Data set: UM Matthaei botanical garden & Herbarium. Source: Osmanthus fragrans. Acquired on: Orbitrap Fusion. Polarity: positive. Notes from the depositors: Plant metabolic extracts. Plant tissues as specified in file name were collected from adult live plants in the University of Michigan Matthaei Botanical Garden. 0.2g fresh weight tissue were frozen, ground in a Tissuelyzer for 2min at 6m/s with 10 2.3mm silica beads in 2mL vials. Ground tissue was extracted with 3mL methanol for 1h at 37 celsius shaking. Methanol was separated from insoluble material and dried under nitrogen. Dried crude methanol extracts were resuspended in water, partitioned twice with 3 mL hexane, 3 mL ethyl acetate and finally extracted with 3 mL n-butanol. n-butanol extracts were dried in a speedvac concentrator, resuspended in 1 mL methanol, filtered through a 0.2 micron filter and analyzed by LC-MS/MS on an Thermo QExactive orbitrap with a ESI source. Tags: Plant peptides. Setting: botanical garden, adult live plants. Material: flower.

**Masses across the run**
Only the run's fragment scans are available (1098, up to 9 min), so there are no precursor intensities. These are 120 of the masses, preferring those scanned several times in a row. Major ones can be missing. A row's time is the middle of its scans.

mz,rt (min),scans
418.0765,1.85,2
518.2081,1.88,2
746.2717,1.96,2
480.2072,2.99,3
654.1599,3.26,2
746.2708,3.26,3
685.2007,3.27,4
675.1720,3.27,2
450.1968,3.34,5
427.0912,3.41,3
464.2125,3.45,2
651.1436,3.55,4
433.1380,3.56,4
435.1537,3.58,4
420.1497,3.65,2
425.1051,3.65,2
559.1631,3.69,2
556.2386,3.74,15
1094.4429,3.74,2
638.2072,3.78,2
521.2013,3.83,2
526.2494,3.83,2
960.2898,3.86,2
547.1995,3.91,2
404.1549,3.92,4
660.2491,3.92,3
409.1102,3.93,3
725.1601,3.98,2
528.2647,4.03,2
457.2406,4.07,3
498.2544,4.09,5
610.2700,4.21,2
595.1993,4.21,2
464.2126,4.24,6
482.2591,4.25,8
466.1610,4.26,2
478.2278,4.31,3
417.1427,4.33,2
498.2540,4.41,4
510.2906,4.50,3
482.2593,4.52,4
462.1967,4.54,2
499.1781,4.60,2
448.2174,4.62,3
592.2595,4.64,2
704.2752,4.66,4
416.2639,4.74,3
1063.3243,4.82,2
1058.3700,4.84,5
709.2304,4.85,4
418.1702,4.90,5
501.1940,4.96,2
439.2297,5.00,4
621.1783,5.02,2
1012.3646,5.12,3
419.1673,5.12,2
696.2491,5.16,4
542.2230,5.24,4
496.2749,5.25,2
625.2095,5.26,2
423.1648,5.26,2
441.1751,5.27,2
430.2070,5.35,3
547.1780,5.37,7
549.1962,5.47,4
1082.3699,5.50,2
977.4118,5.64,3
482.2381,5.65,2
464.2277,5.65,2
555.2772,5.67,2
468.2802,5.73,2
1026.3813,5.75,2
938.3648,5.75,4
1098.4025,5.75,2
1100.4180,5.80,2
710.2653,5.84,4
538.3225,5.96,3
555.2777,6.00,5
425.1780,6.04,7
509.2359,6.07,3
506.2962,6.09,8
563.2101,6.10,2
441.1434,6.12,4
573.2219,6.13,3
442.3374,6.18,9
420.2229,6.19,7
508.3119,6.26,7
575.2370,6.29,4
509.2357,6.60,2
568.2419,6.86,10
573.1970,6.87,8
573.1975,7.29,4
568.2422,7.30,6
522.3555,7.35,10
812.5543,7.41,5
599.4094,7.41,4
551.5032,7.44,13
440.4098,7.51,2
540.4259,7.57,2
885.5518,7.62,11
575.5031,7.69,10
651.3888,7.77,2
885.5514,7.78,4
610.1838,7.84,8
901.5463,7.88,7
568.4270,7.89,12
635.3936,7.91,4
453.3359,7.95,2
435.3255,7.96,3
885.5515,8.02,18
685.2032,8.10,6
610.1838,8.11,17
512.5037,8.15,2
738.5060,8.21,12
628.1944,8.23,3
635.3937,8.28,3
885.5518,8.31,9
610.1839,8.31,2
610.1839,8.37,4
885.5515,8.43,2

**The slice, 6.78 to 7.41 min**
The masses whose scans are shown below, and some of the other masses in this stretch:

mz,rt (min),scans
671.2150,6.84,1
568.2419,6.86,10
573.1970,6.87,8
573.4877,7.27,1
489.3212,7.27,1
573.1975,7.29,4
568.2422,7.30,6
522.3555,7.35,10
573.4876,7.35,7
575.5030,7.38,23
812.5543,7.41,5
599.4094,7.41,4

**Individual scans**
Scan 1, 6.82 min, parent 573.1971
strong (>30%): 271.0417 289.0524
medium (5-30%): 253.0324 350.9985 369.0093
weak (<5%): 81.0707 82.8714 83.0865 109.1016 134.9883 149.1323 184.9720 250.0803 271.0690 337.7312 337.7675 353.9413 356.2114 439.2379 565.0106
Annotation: Ion formula probably C24H38NaO12S+.
Peaks: 109.1016 C8H13+; 350.9985 C9H12NaO11S+; 369.0093 C9H14NaO12S+

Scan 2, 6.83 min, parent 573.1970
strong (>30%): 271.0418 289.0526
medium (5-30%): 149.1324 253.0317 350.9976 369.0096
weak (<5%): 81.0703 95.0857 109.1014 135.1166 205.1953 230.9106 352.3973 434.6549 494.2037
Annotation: Ion formula probably C24H38NaO12S+.
Peaks: 149.1324 C11H17+; 369.0096 C9H14NaO12S+

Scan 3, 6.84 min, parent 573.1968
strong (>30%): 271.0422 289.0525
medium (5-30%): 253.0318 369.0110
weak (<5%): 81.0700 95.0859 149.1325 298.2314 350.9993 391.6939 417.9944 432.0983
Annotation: Ion formula probably C24H38NaO12S+.
Peaks: 95.0859 C7H11+; 149.1325 C11H17+; 350.9993 C9H12NaO11S+; 369.0110 C11H13O12S+

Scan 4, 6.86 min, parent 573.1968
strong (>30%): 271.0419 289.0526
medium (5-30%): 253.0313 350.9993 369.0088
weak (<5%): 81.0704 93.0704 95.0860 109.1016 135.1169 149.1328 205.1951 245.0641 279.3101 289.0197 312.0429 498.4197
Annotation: Ion formula probably C24H38NaO12S+.
Peaks: 95.0860 C7H11+; 149.1328 C11H17+; 289.0197 C10H9O10+; 350.9993 C9H12NaO11S+; 369.0088 C9H14NaO12S+

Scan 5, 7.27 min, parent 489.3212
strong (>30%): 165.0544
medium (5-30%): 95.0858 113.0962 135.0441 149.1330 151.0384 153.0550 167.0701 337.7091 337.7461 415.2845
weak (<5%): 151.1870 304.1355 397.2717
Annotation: Ion formula probably C29H45O6+.
Peaks: 95.0858 C7H11+; 113.0962 C7H13O+; 135.0441 C8H7O2+; 149.1330 C11H17+; 151.0384 C8H7O3+; 153.0550 C8H9O3+; 165.0544 C9H9O3+; 167.0701 C9H11O3+; 415.2845 C26H39O4+ loss of C3H6O2
Ranked candidates for C29H44O6 [M+H]+: CCCCCCC(CC=CCCCCCCCc1cc(OC(C)=O)cc(OC(C)=O)c1)OC(C)=O, p=0.22; none of these, p=0.78

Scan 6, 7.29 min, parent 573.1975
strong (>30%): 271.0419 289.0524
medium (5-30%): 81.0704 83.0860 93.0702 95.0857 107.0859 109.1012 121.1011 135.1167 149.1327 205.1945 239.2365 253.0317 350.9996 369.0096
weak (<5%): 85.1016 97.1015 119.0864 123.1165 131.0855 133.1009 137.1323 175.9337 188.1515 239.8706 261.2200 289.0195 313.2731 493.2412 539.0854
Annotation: Ion formula probably C24H38NaO12S+.
Peaks: 81.0704 C6H9+; 83.0860 C6H11+; 85.1016 C6H13+; 93.0702 C7H9+; 95.0857 C7H11+; 107.0859 C8H11+; 109.1012 C8H13+; 121.1011 C9H13+; 135.1167 C10H15+; 149.1327 C11H17+; 205.1945 C15H25+; 239.2365 C16H31O+; 289.0195 C10H9O10+; 350.9996 C9H12NaO11S+; 369.0096 C9H14NaO12S+

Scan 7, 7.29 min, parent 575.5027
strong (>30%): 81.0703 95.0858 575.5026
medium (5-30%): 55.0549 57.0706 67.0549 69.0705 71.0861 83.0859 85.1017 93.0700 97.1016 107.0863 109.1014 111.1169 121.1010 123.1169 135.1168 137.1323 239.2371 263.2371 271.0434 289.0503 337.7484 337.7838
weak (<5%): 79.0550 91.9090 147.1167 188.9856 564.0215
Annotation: Likely formula C37H68O5 ([M+H-H2O]+, ion C37H67O4+).
Peaks: 55.0549 C4H7+; 57.0706 C4H9+; 67.0549 C5H7+; 69.0705 C5H9+; 71.0861 C5H11+; 79.0550 C6H7+; 81.0703 C6H9+; 83.0859 C6H11+; 85.1017 C6H13+; 93.0700 C7H9+; 95.0858 C7H11+; 97.1016 C7H13+; 107.0863 C8H11+; 109.1014 C8H13+; 111.1169 C8H15+; 121.1010 C9H13+; 123.1169 C9H15+; 135.1168 C10H15+; 137.1323 C10H17+; 147.1167 C11H15+; 239.2371 C16H31O+; 263.2371 C18H31O+; 575.5026 precursor

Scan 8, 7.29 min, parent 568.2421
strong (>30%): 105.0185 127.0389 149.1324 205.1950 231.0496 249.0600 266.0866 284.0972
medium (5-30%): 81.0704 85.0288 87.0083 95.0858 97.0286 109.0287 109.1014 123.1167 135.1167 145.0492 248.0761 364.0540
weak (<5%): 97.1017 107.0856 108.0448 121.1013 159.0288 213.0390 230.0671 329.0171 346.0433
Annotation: Ion formula probably C24H42NO12S+.
Peaks: 81.0704 C6H9+; 85.0288 C4H5O2+; 87.0083 C3H3O3+; 95.0858 C7H11+; 97.0286 C5H5O2+; 105.0185 C3H5O4+; 109.0287 C6H5O2+; 109.1014 C8H13+; 123.1167 C9H15+; 127.0389 C6H7O3+; 135.1167 C10H15+; 145.0492 C6H9O4+; 149.1324 C11H17+; 205.1950 C15H25+; 213.0390 C9H9O6+; 231.0496 C9H11O7+; 248.0761 C9H14NO7+; 249.0600 C9H13O8+; 266.0866 C9H16NO8+; 284.0972 C9H18NO9+; 329.0171 C9H13O11S+; 364.0540 C9H18NO12S+

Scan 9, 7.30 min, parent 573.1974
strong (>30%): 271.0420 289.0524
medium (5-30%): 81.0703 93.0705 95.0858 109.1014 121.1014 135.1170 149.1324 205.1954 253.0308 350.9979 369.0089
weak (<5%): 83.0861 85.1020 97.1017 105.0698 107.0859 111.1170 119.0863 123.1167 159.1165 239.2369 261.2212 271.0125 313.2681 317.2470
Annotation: Ion formula probably C24H38NaO12S+.
Peaks: 81.0703 C6H9+; 93.0705 C7H9+; 95.0858 C7H11+; 97.1017 C7H13+; 107.0859 C8H11+; 109.1014 C8H13+; 121.1014 C9H13+; 135.1170 C10H15+; 149.1324 C11H17+; 205.1954 C15H25+; 369.0089 C9H14NaO12S+

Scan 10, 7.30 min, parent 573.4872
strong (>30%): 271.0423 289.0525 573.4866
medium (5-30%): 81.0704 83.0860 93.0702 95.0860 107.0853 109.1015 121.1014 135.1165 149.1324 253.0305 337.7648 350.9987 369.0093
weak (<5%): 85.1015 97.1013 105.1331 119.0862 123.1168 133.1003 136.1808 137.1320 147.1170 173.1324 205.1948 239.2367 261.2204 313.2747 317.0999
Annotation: Ion formula probably C35H66NaO4+. This ion alone may not settle the call.

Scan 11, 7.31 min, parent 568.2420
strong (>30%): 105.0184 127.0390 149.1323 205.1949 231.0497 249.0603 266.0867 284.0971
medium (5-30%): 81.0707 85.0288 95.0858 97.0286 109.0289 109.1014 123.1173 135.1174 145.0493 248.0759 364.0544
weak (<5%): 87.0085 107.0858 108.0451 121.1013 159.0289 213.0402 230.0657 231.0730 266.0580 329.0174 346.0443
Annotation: Ion formula probably C24H42NO12S+.
Peaks: 81.0707 C6H9+; 85.0288 C4H5O2+; 87.0085 C3H3O3+; 95.0858 C7H11+; 97.0286 C5H5O2+; 105.0184 C3H5O4+; 109.0289 C6H5O2+; 109.1014 C8H13+; 123.1173 C9H15+; 127.0390 C6H7O3+; 135.1174 C10H15+; 145.0493 C6H9O4+; 149.1323 C11H17+; 205.1949 C15H25+; 213.0402 C9H9O6+; 231.0497 C9H11O7+; 248.0759 C9H14NO7+; 249.0603 C9H13O8+; 266.0867 C9H16NO8+; 284.0971 C9H18NO9+; 364.0544 C9H18NO12S+

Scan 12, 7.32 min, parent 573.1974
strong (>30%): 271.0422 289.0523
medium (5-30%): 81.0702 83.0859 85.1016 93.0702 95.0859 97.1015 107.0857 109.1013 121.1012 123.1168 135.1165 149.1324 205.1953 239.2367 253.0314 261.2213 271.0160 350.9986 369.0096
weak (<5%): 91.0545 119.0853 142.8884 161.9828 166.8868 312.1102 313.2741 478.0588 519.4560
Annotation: Ion formula probably C24H38NaO12S+.
Peaks: 81.0702 C6H9+; 83.0859 C6H11+; 85.1016 C6H13+; 93.0702 C7H9+; 95.0859 C7H11+; 97.1015 C7H13+; 107.0857 C8H11+; 109.1013 C8H13+; 119.0853 C9H11+; 121.1012 C9H13+; 123.1168 C9H15+; 135.1165 C10H15+; 149.1324 C11H17+; 205.1953 C15H25+; 239.2367 C16H31O+; 261.2213 C18H29O+; 350.9986 C9H12NaO11S+; 369.0096 C9H14NaO12S+

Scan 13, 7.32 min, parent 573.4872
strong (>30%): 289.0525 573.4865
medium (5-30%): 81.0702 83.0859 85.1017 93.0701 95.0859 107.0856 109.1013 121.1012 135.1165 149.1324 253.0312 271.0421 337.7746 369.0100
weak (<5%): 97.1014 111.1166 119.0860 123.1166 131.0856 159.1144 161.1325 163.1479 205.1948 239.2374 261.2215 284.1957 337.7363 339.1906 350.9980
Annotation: Ion formula C35H66NaO4+; adduct and structure open. This ion alone may not settle the call.
Peaks: 81.0702 C6H9+; 83.0859 C6H11+; 85.1017 C6H13+; 93.0701 C7H9+; 95.0859 C7H11+; 97.1014 C7H13+; 107.0856 C8H11+; 109.1013 C8H13+; 111.1166 C8H15+; 119.0860 C9H11+; 121.1012 C9H13+; 123.1166 C9H15+; 131.0856 C10H11+; 135.1165 C10H15+; 149.1324 C11H17+; 161.1325 C12H17+; 163.1479 C12H19+; 205.1948 C15H25+; 239.2374 C16H31O+; 261.2215 C18H29O+; 573.4865 precursor

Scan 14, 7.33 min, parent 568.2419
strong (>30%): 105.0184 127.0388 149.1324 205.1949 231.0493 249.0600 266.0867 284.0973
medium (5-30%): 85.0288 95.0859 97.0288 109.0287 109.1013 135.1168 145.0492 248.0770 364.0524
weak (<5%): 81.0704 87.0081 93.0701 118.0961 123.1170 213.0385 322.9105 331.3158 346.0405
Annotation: Ion formula probably C24H42NO12S+.
Peaks: 81.0704 C6H9+; 85.0288 C4H5O2+; 95.0859 C7H11+; 97.0288 C5H5O2+; 105.0184 C3H5O4+; 109.0287 C6H5O2+; 109.1013 C8H13+; 123.1170 C9H15+; 127.0388 C6H7O3+; 135.1168 C10H15+; 145.0492 C6H9O4+; 149.1324 C11H17+; 205.1949 C15H25+; 213.0385 C9H9O6+; 231.0493 C9H11O7+; 248.0770 C9H14NO7+; 249.0600 C9H13O8+; 266.0867 C9H16NO8+; 284.0973 C9H18NO9+

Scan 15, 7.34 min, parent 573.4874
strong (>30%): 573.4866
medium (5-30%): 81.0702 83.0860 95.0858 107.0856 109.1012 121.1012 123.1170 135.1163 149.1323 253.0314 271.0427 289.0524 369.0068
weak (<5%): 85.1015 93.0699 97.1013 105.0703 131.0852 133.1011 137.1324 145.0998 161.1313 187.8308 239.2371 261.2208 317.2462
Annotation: Ion formula probably C37H65O4+.
Peaks: 81.0702 C6H9+; 83.0860 C6H11+; 85.1015 C6H13+; 93.0699 C7H9+; 95.0858 C7H11+; 97.1013 C7H13+; 105.0703 C8H9+; 107.0856 C8H11+; 109.1012 C8H13+; 121.1012 C9H13+; 123.1170 C9H15+; 131.0852 C10H11+; 133.1011 C10H13+; 135.1163 C10H15+; 137.1324 C10H17+; 149.1323 C11H17+; 239.2371 C16H31O+; 261.2208 C18H29O+; 573.4866 precursor

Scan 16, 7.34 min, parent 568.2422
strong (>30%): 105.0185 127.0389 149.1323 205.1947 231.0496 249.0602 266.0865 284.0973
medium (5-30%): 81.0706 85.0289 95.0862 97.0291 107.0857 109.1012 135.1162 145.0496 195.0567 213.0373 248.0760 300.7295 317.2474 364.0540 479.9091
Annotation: Ion formula probably C24H42NO12S+.
Peaks: 81.0706 C6H9+; 85.0289 C4H5O2+; 95.0862 C7H11+; 97.0291 C5H5O2+; 105.0185 C3H5O4+; 107.0857 C8H11+; 109.1012 C8H13+; 127.0389 C6H7O3+; 135.1162 C10H15+; 145.0496 C6H9O4+; 149.1323 C11H17+; 205.1947 C15H25+; 213.0373 C13H9OS+; 231.0496 C9H11O7+; 248.0760 C9H14NO7+; 249.0602 C9H13O8+; 266.0865 C9H16NO8+; 284.0973 C9H18NO9+; 317.2474 C21H33O2+; 364.0540 C9H18NO12S+

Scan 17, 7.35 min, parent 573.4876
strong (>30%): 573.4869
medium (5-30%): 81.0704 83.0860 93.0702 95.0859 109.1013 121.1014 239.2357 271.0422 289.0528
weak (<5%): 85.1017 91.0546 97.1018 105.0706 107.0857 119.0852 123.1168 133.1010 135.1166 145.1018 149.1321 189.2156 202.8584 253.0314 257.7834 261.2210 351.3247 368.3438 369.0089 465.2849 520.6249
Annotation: Ion formula probably C37H65O4+.
Peaks: 81.0704 C6H9+; 83.0860 C6H11+; 85.1017 C6H13+; 91.0546 C7H7+; 93.0702 C7H9+; 95.0859 C7H11+; 97.1018 C7H13+; 105.0706 C8H9+; 107.0857 C8H11+; 109.1013 C8H13+; 119.0852 C9H11+; 121.1014 C9H13+; 123.1168 C9H15+; 133.1010 C10H13+; 135.1166 C10H15+; 145.1018 C11H13+; 149.1321 C11H17+; 261.2210 C18H29O+; 351.3247 C23H43O2+; 368.3438 C27H44+•; 573.4869 precursor

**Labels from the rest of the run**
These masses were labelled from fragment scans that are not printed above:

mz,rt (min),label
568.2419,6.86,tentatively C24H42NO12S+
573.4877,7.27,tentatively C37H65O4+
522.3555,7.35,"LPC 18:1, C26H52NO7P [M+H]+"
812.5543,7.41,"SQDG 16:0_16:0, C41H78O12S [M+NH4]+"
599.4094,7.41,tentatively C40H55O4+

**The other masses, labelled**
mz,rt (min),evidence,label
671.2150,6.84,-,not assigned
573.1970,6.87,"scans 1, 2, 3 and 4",tentatively C24H38NaO12S+
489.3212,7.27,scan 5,tentatively C29H45O6+
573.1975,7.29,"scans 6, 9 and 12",tentatively C24H38NaO12S+
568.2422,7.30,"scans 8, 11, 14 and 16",tentatively C24H42NO12S+
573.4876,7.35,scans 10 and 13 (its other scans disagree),tentatively C35H66NaO4+
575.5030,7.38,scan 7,probably C37H68O5 [M+H-H2O]+